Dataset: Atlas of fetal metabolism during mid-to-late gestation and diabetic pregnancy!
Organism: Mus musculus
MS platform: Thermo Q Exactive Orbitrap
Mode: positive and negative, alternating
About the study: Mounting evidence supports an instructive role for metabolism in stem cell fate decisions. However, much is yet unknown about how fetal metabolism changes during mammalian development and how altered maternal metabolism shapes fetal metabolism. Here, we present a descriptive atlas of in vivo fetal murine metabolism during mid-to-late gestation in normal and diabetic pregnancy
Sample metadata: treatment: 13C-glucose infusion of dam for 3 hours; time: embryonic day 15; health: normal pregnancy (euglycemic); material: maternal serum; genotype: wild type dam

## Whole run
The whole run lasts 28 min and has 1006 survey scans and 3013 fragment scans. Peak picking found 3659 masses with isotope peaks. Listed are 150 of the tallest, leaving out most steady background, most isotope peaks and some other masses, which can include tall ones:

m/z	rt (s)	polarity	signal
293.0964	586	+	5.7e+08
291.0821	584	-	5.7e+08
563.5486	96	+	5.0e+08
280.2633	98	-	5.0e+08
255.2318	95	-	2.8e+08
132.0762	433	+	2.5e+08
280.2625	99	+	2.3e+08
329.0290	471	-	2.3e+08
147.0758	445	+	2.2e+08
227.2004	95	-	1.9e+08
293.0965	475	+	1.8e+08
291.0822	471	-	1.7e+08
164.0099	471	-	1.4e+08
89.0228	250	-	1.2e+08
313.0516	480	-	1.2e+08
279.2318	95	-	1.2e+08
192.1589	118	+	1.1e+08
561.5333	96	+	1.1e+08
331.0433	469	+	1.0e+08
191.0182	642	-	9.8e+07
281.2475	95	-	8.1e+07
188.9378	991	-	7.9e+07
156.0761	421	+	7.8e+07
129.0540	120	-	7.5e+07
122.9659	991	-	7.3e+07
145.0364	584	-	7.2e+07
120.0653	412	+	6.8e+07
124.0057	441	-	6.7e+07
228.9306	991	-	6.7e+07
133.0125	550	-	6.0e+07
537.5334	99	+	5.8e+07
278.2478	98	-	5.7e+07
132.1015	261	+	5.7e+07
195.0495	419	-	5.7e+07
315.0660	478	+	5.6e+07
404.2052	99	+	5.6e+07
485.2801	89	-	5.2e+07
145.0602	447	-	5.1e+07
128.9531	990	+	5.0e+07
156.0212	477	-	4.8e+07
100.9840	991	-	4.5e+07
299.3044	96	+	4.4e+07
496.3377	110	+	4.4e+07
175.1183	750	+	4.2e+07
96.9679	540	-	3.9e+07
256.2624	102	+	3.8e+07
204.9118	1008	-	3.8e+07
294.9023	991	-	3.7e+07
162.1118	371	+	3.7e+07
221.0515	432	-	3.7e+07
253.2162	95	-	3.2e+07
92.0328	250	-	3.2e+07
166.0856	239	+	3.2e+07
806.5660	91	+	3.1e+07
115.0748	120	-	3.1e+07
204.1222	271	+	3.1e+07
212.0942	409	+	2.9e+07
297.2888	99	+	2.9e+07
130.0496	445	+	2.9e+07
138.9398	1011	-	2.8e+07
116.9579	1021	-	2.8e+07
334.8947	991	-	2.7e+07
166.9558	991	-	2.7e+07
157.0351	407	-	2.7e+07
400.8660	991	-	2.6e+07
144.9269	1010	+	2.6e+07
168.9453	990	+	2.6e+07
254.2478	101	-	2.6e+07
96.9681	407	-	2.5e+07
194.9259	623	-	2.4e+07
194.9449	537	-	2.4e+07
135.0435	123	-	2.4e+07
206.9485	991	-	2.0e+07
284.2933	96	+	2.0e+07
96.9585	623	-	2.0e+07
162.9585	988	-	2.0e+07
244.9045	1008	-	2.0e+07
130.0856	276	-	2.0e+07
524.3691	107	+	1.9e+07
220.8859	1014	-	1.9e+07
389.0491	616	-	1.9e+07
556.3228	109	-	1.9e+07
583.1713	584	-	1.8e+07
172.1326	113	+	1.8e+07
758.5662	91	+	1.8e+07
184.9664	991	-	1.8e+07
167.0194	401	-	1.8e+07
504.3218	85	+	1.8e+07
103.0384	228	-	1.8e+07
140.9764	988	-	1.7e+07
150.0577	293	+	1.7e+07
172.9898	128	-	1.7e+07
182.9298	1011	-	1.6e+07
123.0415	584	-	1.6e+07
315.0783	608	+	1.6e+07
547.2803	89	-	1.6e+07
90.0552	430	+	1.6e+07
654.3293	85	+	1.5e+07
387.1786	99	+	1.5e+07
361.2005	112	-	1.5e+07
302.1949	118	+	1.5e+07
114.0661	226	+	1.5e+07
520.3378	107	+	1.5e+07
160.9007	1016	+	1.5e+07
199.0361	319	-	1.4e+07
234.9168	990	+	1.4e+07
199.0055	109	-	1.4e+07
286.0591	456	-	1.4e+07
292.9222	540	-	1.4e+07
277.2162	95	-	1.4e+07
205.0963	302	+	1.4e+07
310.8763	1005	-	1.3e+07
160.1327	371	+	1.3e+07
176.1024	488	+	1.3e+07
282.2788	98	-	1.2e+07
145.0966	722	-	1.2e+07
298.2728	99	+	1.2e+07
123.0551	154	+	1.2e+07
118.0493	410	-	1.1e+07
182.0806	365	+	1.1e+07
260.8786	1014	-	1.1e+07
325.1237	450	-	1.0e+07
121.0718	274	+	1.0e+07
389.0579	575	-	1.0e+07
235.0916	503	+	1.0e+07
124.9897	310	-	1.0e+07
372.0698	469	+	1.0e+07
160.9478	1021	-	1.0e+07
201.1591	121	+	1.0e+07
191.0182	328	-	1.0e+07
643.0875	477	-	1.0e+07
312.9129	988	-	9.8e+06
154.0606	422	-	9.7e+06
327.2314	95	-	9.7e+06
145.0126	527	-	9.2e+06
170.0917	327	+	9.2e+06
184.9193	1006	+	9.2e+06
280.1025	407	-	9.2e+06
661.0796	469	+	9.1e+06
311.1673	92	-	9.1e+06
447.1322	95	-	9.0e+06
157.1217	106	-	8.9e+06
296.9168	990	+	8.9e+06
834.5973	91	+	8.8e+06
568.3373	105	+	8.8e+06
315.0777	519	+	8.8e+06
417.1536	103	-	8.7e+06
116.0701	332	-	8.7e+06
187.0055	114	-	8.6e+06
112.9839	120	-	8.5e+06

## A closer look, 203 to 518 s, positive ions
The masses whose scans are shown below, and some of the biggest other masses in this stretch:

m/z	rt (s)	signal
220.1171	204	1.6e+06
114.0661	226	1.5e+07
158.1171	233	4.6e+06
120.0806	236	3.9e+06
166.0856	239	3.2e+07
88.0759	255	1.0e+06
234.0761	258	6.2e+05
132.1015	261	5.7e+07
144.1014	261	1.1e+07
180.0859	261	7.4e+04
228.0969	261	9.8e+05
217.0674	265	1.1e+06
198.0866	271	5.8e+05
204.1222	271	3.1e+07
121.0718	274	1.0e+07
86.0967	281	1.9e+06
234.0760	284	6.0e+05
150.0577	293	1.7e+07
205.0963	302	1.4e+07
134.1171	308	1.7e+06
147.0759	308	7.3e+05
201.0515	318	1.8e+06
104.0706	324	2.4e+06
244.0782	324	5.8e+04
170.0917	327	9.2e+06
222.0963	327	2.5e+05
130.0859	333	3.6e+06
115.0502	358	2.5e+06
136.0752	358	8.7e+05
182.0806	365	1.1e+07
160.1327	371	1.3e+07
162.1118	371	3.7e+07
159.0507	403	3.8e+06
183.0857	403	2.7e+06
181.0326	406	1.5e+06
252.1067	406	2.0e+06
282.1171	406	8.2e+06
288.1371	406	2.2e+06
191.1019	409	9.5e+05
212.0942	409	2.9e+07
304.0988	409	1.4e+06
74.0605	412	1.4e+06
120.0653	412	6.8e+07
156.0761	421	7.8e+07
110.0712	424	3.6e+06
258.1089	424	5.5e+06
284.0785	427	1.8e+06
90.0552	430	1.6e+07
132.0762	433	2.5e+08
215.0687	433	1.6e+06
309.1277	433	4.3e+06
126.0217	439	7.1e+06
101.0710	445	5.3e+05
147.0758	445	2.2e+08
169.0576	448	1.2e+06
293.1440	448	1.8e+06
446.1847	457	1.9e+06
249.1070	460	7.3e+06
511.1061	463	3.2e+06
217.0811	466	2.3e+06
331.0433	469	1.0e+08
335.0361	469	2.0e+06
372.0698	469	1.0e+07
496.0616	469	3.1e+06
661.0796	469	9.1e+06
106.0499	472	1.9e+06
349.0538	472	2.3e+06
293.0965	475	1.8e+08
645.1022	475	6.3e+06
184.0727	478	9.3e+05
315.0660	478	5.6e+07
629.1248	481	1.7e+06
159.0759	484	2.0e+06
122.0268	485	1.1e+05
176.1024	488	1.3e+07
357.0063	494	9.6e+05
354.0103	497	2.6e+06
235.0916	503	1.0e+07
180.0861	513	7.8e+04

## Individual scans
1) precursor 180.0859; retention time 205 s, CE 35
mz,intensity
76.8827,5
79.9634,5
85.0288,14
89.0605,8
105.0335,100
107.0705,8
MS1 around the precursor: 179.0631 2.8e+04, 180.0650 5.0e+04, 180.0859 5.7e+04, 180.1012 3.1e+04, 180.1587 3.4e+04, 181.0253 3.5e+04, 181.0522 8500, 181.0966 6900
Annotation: Best ion formula, uncertain: C6H14NO5+. Much of the strong signal is not assigned to this ion. The spectrum may be mixed.

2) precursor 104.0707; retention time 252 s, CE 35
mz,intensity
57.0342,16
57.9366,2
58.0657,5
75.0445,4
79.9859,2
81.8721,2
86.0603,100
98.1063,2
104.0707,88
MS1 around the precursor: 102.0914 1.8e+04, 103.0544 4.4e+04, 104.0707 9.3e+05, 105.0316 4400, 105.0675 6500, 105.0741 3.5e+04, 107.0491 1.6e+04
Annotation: Tentatively 3-aminoisobutanoic acid, CC(CN)C(=O)O or a related isomer (C4H9NO2, [M+H]+).
Fragment ions:
104.0707 C4H10NO2+ (precursor)
86.0603 C4H8NO+
58.0657 C3H8N+
57.0342 C3H5O+
Ranked candidates for C4H9NO2 [M+H]+:
3-aminoisobutanoic acid, CC(CN)C(=O)O (0.40)
other (0.60)

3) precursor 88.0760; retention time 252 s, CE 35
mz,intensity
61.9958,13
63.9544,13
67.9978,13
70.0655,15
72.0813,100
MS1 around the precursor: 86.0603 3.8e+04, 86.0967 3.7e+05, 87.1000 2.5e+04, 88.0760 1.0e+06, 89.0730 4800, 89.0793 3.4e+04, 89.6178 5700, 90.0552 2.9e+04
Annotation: Likely formula C4H9NO ([M+H]+, ion C4H10NO+).

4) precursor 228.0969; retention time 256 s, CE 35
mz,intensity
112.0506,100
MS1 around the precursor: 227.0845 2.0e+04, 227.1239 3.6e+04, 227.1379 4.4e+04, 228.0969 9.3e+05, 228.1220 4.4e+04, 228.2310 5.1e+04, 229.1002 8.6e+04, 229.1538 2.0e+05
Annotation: Likely Deoxycytidine, N=c1ccn(C2CC(O)C(CO)O2)c(O)n1 (C9H13N3O4, [M+H]+).
Fragment ions:
112.0506 C4H6N3O+
Ranked candidates for C9H13N3O4 [M+H]+:
Deoxycytidine, N=c1ccn(C2CC(O)C(CO)O2)c(O)n1 (0.78)
other (0.22)

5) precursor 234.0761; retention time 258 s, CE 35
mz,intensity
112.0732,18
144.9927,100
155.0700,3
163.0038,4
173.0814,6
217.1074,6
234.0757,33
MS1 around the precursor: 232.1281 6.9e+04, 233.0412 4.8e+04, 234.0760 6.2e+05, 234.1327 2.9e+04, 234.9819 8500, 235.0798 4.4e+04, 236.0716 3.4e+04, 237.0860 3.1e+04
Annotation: Tentatively C[N+](C)(CCO)CCCS(=O)(=O)[O-] (C7H17NO4S, [M+Na]+). Likely class: Organic sulfonic acids and derivatives.
Fragment ions:
234.0757 C7H17NNaO4S+ (precursor)
163.0038 C3H8NaO4S+
144.9927 C3H6NaO3S+
112.0732 C4H11NNaO+
Ranked candidates for C7H17NO4S [M+Na]+:
C[N+](C)(CCO)CCCS(=O)(=O)[O-] (0.58)
other (0.42)

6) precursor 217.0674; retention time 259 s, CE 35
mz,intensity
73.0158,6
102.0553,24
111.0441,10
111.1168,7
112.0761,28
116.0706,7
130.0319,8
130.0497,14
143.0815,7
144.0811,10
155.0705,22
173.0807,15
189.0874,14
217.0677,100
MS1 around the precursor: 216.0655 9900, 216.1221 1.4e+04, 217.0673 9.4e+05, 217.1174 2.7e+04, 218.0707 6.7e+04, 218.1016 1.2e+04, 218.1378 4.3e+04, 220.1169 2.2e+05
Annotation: Best ion formula, uncertain: C7H14NaO6+. The call may need more than this one scan.

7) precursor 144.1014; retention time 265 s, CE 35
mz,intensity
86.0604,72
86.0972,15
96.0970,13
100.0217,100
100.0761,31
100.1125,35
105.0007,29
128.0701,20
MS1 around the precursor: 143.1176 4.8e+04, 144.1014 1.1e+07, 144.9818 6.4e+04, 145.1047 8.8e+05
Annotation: Ion formula C7H14NO2+; adduct and structure open.
Fragment ions:
128.0701 C6H10NO2+
100.1125 C6H14N+
100.0761 C5H10NO+
86.0972 C5H12N+
86.0604 C4H8NO+

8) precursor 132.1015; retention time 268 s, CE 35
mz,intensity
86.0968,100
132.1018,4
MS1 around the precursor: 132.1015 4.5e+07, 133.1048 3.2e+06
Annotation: Likely formula C6H13NO2 ([M+H]+, ion C6H14NO2+). Likely class: Carboxylic acids and derivatives.
Fragment ions:
132.1018 C6H14NO2+ (precursor)
86.0968 C5H12N+
Ranked candidates for C6H13NO2 [M+H]+:
Isoleucine, CCC(C)C(N)C(=O)O (0.27)
Leucine, CC(C)CC(N)C(=O)O (0.06)
other (0.67)

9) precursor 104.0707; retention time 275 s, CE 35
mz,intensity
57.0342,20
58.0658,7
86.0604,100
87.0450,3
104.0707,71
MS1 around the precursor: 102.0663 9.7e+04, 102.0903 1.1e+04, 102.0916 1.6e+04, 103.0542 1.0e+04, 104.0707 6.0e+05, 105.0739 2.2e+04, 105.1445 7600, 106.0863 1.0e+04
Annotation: Tentatively 3-aminoisobutanoic acid, CC(CN)C(=O)O or a related isomer (C4H9NO2, [M+H]+).
Fragment ions:
104.0707 C4H10NO2+ (precursor)
86.0604 C4H8NO+
58.0658 C3H8N+
57.0342 C3H5O+
Ranked candidates for C4H9NO2 [M+H]+:
3-aminoisobutanoic acid, CC(CN)C(=O)O (0.40)
other (0.60)

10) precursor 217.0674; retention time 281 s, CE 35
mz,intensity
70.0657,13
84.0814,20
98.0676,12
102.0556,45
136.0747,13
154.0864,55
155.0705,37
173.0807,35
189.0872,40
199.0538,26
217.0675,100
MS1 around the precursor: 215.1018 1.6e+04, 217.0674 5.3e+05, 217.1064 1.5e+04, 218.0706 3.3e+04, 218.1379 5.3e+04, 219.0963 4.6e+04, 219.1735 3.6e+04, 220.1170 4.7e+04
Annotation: Unassigned.

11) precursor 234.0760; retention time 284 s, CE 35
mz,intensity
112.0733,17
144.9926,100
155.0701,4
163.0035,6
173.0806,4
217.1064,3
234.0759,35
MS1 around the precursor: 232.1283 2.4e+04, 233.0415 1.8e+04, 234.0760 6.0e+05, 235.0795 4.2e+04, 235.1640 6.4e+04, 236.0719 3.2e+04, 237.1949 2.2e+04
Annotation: Likely formula C7H17NO4S ([M+Na]+, ion C7H17NNaO4S+).
Fragment ions:
234.0759 C7H17NNaO4S+ (precursor)
163.0035 C3H8NaO4S+
144.9926 C3H6NaO3S+
112.0733 C4H11NNaO+
Ranked candidates for C7H17NO4S [M+Na]+:
C[N+](C)(CCO)CCCS(=O)(=O)[O-] (0.32)
other (0.68)

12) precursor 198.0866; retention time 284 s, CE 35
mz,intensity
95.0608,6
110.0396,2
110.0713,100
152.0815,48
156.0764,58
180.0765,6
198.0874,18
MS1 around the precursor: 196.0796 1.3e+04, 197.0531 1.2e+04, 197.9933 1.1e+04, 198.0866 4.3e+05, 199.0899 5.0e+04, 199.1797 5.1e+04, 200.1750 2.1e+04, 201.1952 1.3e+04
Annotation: N-Acetylhistidine, C8H11N3O3, [M+H]+, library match (level 2). SMILES CC(=O)NC(Cc1cnc[nH]1)C(=O)O. Compound class: Organic acids and derivatives / Carboxylic acids and derivatives.
Fragment ions:
198.0874 C8H12N3O3+ (precursor)
180.0765 C8H10N3O2+
156.0764 C6H10N3O2+
152.0815 C7H10N3O+
110.0713 C5H8N3+ histidine immonium
95.0608 C5H7N2+

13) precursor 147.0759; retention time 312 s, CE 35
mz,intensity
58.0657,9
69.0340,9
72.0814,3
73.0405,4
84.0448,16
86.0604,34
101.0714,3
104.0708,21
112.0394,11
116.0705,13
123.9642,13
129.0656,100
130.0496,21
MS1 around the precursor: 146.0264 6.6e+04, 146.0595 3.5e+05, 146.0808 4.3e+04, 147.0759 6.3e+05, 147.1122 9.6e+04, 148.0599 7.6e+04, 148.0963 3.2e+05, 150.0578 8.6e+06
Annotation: Tentative: beta-Ureidoisobutyric acid (C5H10N2O3, [M+H]+), C(N)(=O)NCC(C)C(=O)O, or a close isomer. Belongs to Organic carbonic acids and derivatives.
Fragment ions:
129.0656 C5H9N2O2+
112.0394 C5H6NO2+
104.0708 C4H10NO2+
101.0714 C4H9N2O+
86.0604 C4H8NO+
84.0448 C4H6NO+
73.0405 C2H5N2O+
69.0340 C4H5O+
58.0657 C3H8N+

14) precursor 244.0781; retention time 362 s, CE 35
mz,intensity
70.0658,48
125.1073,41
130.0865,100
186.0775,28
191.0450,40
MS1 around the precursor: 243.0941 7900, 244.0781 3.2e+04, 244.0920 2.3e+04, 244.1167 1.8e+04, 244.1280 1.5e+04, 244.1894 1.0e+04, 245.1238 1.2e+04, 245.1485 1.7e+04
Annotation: Best ion formula, uncertain: C8H15NNaO6+. The spectrum may be mixed.
Fragment ions:
130.0865 C6H12NO2+
70.0658 C4H8N+

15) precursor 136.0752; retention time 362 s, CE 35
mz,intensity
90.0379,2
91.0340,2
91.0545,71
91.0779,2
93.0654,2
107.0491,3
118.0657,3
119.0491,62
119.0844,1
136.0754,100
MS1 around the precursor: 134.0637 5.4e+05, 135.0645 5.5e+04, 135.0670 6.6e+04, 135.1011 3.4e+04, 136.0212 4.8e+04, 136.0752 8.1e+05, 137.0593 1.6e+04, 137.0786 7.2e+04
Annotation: Ion formula C8H10NO+; adduct and structure open. May be an in-source fragment.
Fragment ions:
136.0754 C8H10NO+ (precursor)
119.0491 C8H7O+
91.0545 C7H7+

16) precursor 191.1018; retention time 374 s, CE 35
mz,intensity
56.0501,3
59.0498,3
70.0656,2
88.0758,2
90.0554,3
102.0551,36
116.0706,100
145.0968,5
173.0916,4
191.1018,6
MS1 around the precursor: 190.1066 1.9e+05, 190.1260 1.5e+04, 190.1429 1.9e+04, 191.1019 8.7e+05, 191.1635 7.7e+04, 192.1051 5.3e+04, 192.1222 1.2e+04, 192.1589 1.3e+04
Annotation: Likely formula C7H14N2O4 ([M+H]+, ion C7H15N2O4+). Likely class: Carboxylic acids and derivatives.
Fragment ions:
191.1018 C7H15N2O4+ (precursor)
173.0916 C7H13N2O3+
145.0968 C6H13N2O2+
116.0706 C5H10NO2+
102.0551 C4H8NO2+
Ranked candidates for C7H14N2O4 [M+H]+:
2-[2-[carboxymethyl(methyl)amino]ethylamino]acetic acid, CN(CCNCC(=O)O)CC(=O)O (in silico) (0.11)
CC(NCCNCC(=O)O)C(=O)O (in silico) (0.06)
other (0.83)

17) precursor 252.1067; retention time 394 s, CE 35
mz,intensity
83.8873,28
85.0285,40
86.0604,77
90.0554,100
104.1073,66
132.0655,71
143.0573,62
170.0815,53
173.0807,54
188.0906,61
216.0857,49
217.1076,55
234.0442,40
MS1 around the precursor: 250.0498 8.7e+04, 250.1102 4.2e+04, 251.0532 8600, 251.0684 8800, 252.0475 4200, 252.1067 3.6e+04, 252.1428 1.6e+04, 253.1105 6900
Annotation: Ion formula C9H18NO7+; adduct and structure open.
Fragment ions:
216.0857 C9H14NO5+
188.0906 C8H14NO4+
173.0807 C8H13O4+
170.0815 C8H12NO3+
132.0655 C5H10NO3+
104.1073 C5H14NO+
90.0554 C3H8NO2+
86.0604 C4H8NO+
85.0285 C4H5O2+

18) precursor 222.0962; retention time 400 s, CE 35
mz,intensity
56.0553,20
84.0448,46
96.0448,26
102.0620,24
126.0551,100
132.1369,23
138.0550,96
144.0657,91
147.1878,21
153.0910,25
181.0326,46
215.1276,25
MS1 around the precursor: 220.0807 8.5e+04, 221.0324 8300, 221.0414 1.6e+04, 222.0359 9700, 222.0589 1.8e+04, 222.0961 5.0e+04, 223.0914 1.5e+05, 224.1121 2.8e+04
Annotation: [M+H]+ of C8H15NO6; probably N-acetylglucosamine, CC(=O)NC1C(O)OC(CO)C(O)C1O or a near isomer. Likely class: Organooxygen compounds.
Fragment ions:
144.0657 C6H10NO3+
138.0550 C7H8NO2+
126.0551 C6H8NO2+
96.0448 C5H6NO+
84.0448 C4H6NO+
Ranked candidates for C8H15NO6 [M+H]+:
N-acetylglucosamine, CC(=O)NC1C(O)OC(CO)C(O)C1O (0.17)
N-Acetyl-D-Mannosamine, CC(=O)NC(C=O)C(O)C(O)C(O)CO (0.12)
CC(=O)NC1(O)CC(O)OC(CO)C1O (0.05)
other (0.66)

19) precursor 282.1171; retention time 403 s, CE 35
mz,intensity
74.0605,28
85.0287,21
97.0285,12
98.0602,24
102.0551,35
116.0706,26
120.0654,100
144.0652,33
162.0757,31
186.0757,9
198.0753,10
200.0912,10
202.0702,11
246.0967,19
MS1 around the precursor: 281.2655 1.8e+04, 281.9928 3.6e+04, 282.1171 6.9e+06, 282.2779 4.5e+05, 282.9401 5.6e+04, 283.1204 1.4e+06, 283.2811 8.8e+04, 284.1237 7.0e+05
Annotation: Likely formula C10H19NO8 ([M+H]+, ion C10H20NO8+).
Fragment ions:
246.0967 C10H16NO6+
202.0702 C8H12NO5+
200.0912 C9H14NO4+
198.0753 C9H12NO4+
186.0757 C8H12NO4+
162.0757 C6H12NO4+
144.0652 C6H10NO3+
120.0654 C4H10NO3+
116.0706 C5H10NO2+
102.0551 C4H8NO2+
98.0602 C5H8NO+
97.0285 C5H5O2+
85.0287 C4H5O2+
74.0605 C3H8NO+
Ranked candidates for C10H19NO8 [M+H]+:
CC(O)C(NC1OC(CO)C(O)C(O)C1O)C(=O)O (0.17)
O-(alpha-mannosyl)-threonine, CC(OC1OC(CO)C(O)C(O)C1O)C(N)C(=O)O (0.10)
CC(O)C(NC1(CO)OC(CO)C(O)C1O)C(=O)O (0.05)
other (0.68)

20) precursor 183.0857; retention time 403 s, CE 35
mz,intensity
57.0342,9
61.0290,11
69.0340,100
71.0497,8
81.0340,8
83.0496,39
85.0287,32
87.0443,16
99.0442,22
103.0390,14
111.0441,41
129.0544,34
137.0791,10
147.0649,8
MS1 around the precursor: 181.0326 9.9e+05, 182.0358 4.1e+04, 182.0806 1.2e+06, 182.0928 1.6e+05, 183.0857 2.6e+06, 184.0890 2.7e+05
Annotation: Tentative: Mannitol (C6H14O6, [M+H]+), OCC(O)C(O)C(O)C(O)CO, or a close isomer. (Organic oxygen compounds / Organooxygen compounds).
Fragment ions:
147.0649 C6H11O4+
129.0544 C6H9O3+
111.0441 C6H7O2+
103.0390 C4H7O3+
99.0442 C5H7O2+
87.0443 C4H7O2+
85.0287 C4H5O2+
83.0496 C5H7O+
81.0340 C5H5O+
71.0497 C4H7O+
69.0340 C4H5O+
61.0290 C2H5O2+
57.0342 C3H5O+

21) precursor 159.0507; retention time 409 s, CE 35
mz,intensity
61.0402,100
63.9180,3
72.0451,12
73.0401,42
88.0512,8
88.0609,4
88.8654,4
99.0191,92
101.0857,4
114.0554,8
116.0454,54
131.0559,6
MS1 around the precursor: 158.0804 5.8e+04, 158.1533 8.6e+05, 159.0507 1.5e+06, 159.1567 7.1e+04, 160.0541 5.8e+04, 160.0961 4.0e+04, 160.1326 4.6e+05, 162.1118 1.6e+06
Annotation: [M+H]+, C4H6N4O3, NC(=O)NC1NC(=O)NC1=O, Allantoin [level 2] The isomer allantonin (NC(=O)Nc1[nH]c(=O)[nH]c1O) fits about as well.
Fragment ions:
116.0454 C3H6N3O2+
99.0191 C3H3N2O2+
73.0401 C2H5N2O+
72.0451 C3H6NO+

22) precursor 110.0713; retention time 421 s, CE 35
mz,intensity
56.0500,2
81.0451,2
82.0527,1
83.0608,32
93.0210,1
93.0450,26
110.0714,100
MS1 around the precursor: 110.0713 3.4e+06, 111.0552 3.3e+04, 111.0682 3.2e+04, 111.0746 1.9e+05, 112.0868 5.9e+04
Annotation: Likely formula C5H7N3 ([M+H]+, ion C5H8N3+).
Fragment ions:
110.0714 C5H8N3+ (precursor)
93.0450 C5H5N2+
83.0608 C4H7N2+
81.0451 C4H5N2+
56.0500 C3H6N+
Ranked candidates for C5H7N3 [M+H]+:
2-(1H-imidazol-5-yl)ethenamine, NC=Cc1cnc[nH]1 (0.07)
3,4-diaminopyridine, N=c1cc[nH]cc1N (0.04)
other (0.89)

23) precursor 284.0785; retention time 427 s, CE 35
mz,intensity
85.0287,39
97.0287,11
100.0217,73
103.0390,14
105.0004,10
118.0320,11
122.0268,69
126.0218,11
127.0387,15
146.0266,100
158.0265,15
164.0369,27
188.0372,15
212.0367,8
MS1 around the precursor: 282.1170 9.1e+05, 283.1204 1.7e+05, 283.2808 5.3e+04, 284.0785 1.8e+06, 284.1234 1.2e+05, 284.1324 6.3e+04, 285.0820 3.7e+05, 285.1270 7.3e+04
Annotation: Likely formula C9H17NO7S ([M+H]+, ion C9H18NO7S+).
Fragment ions:
212.0367 C9H10NO3S+
188.0372 C7H10NO3S+
164.0369 C5H10NO3S+
158.0265 C6H8NO2S+
146.0266 C5H8NO2S+
127.0387 C6H7O3+
126.0218 C2H8NO3S+
122.0268 C3H8NO2S+
118.0320 C4H8NOS+
105.0004 C3H5O2S+
103.0390 C4H7O3+
100.0217 C4H6NS+
97.0287 C5H5O2+
85.0287 C4H5O2+
Ranked candidates for C9H17NO7S [M+H]+:
O=C(O)C1CSC(C(O)C(O)C(O)C(O)CO)N1 (0.16)
O=C(O)C(CS)NC1OC(CO)C(O)C(O)C1O (0.04)
O=CC(NC(CS)C(=O)O)C(O)C(O)C(O)CO (0.04)
other (0.76)

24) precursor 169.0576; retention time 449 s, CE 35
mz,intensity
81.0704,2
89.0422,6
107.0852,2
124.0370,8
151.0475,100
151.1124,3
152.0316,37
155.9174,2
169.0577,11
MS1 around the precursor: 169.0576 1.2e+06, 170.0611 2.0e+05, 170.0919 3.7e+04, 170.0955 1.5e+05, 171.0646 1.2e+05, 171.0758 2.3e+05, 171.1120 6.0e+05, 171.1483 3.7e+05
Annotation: Neutral losses: NH3 to 152.0316, H2O to 151.0475.

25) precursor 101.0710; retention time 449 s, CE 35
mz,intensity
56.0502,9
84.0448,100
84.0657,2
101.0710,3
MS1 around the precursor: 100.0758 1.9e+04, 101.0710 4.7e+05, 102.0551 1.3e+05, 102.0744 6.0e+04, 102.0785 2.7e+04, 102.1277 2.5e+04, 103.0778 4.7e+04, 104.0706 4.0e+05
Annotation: Ion formula C4H9N2O+; adduct and structure open.
Fragment ions:
101.0710 C4H9N2O+ (precursor)
84.0448 C4H6NO+
56.0502 C3H6N+

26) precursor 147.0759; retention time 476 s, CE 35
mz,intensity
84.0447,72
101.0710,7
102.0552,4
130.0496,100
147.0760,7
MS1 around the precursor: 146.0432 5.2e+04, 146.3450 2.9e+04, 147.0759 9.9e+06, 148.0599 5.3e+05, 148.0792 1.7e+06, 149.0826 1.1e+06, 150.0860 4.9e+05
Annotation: [M+H]+ of Glutamine (C5H10N2O3); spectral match. OC(=O)C(N)CCC(N)=O. Class: Carboxylic acids and derivatives.
Fragment ions:
147.0760 C5H11N2O3+ (precursor)
130.0496 C5H8NO3+
102.0552 C4H8NO2+
101.0710 C4H9N2O+
84.0447 C4H6NO+

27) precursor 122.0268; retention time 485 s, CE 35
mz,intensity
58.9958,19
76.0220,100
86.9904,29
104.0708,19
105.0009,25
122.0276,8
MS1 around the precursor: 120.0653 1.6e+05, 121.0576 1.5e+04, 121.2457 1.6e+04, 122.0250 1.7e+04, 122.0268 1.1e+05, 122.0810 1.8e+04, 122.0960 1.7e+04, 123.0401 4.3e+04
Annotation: Tentatively Cysteine, NC(CS)C(=O)O (C3H7NO2S, [M+H]+). Likely class: Carboxylic acids and derivatives.
Fragment ions:
122.0276 C3H8NO2S+ (precursor)
105.0009 C3H5O2S+
86.9904 C3H3OS+
76.0220 C2H6NS+
58.9958 C2H3S+
Ranked candidates for C3H7NO2S [M+H]+:
Cysteine, NC(CS)C(=O)O (0.57)
other (0.43)

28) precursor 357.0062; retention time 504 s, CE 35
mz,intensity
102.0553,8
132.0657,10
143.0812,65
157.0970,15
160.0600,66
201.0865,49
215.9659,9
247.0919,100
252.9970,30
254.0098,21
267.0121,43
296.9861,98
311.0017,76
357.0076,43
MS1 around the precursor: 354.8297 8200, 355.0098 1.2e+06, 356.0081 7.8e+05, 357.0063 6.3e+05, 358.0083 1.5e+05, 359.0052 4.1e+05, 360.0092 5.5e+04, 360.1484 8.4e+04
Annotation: Neutral losses: CH2O2 to 311.0017, C2H4O2 to 296.9861. Fragments with one fitting formula: 143.0812 C6H11N2O2+, 132.0657 C5H10NO3+, 102.0553 C4H8NO2+.

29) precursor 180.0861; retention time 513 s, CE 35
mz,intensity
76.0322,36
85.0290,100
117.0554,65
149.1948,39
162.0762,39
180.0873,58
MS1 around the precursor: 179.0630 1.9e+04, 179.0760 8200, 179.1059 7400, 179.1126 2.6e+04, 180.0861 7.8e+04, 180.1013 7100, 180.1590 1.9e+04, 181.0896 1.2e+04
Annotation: Ion formula C6H14NO5+; adduct and structure open.
Fragment ions:
180.0873 C6H14NO5+ (precursor)
162.0762 C6H12NO4+
117.0554 C5H9O3+
85.0290 C4H5O2+

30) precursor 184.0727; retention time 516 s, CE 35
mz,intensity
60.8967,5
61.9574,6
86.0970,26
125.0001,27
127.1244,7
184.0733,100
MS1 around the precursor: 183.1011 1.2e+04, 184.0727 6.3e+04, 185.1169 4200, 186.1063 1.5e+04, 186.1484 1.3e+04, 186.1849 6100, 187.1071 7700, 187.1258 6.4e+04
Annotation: Ion formula C5H15NO4P+; adduct and structure open. Likely class: Organic phosphoric acids and derivatives.
Fragment ions:
184.0733 C5H15NO4P+ (precursor)
125.0001 C2H6O4P+
86.0970 C5H12N+

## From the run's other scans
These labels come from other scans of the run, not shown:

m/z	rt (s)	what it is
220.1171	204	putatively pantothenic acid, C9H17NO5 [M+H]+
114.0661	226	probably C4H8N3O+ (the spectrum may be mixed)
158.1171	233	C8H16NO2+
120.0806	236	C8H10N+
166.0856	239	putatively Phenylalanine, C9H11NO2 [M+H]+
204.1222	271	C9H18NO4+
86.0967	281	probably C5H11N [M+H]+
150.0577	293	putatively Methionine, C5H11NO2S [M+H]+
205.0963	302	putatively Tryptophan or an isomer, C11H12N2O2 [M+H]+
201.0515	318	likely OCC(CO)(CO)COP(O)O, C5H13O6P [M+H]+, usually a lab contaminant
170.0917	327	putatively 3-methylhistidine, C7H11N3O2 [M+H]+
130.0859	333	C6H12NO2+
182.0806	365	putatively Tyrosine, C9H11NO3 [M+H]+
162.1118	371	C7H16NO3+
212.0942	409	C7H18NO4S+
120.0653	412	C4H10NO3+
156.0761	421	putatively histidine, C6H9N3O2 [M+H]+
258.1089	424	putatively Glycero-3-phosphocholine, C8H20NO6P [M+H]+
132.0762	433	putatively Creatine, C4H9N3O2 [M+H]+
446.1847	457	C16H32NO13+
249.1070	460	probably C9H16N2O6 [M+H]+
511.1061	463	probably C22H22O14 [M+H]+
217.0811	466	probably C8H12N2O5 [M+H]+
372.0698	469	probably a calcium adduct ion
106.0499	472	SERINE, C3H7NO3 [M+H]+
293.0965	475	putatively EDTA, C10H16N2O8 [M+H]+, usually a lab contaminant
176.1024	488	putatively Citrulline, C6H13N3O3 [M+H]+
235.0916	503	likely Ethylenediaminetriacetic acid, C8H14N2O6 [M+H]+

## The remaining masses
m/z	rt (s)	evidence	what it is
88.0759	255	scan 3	probably C4H9NO [M+H]+
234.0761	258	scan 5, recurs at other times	tentatively C[N+](C)(CCO)CCCS(=O)(=O)[O-], C7H17NO4S [M+Na]+, usually a lab contaminant (perhaps background, or a peak's tail)
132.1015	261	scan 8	probably C6H13NO2 [M+H]+
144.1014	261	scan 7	C7H14NO2+
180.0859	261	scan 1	tentatively C6H14NO5+ (the spectrum may be mixed)
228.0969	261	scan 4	likely Deoxycytidine, C9H13N3O4 [M+H]+
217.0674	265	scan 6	tentatively C7H14NaO6+
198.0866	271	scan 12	putatively N-Acetylhistidine, C8H11N3O3 [M+H]+
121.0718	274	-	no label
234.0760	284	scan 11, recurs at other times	probably C7H17NO4S [M+Na]+ (perhaps background, or a peak's tail)
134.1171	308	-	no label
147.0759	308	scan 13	tentatively beta-Ureidoisobutyric acid or an isomer, C5H10N2O3 [M+H]+
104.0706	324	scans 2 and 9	tentatively 3-aminoisobutanoic acid or an isomer, C4H9NO2 [M+H]+
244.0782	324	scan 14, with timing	probably [M+Na]+ of the molecule that gives 222.0963 (likely N-acetylglucosamine or an isomer)
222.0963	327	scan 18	likely N-acetylglucosamine or an isomer, C8H15NO6 [M+H]+
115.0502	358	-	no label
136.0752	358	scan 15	C8H10NO+
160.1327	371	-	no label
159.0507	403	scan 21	putatively Allantoin or an isomer, C4H6N4O3 [M+H]+
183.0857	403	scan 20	tentatively Mannitol or an isomer, C6H14O6 [M+H]+
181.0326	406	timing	probably [M+Na]+ of the molecule that gives 159.0507 (putatively Allantoin or an isomer)
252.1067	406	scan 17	C9H18NO7+
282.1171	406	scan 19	probably C10H19NO8 [M+H]+
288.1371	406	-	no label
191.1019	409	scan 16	probably C7H14N2O4 [M+H]+
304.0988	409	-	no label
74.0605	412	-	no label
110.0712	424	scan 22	probably C5H7N3 [M+H]+
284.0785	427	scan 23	probably C9H17NO7S [M+H]+
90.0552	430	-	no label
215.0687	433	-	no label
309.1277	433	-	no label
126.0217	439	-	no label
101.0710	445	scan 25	C4H9N2O+
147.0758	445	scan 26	putatively Glutamine, C5H10N2O3 [M+H]+
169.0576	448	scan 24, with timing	probably [M+Na]+ of the molecule that gives 147.0758 (putatively Glutamine)
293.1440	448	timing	probably [2M+H]+ of the molecule that gives 147.0758 (putatively Glutamine)
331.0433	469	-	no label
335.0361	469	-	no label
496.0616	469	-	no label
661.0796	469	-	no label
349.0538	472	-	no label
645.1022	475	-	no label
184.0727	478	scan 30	C5H15NO4P+
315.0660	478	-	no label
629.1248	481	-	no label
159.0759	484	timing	probably [M+H-NH3]+ of the molecule that gives 176.1024 (putatively Citrulline)
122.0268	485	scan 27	tentatively Cysteine, C3H7NO2S [M+H]+
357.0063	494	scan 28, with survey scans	probably an isotope peak of 355.0098
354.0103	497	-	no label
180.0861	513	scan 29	C6H14NO5+

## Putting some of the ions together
- At 327 s, 2 masses probably come from one molecule, likely N-acetylglucosamine or an isomer (C8H15NO6): 222.0963 [M+H]+ and 244.0782 [M+Na]+.
- At 403 s, 2 masses probably come from one molecule, putatively Allantoin or an isomer (C4H6N4O3): 159.0507 [M+H]+ and 181.0326 [M+Na]+.
- At 445 s, 3 masses probably come from one molecule, putatively Glutamine (C5H10N2O3): 147.0758 [M+H]+, 169.0576 [M+Na]+ and 293.1440 [2M+H]+.
- At 488 s, 2 masses probably come from one molecule, putatively Citrulline (C6H13N3O3): 176.1024 [M+H]+ and 159.0759 [M+H-NH3]+.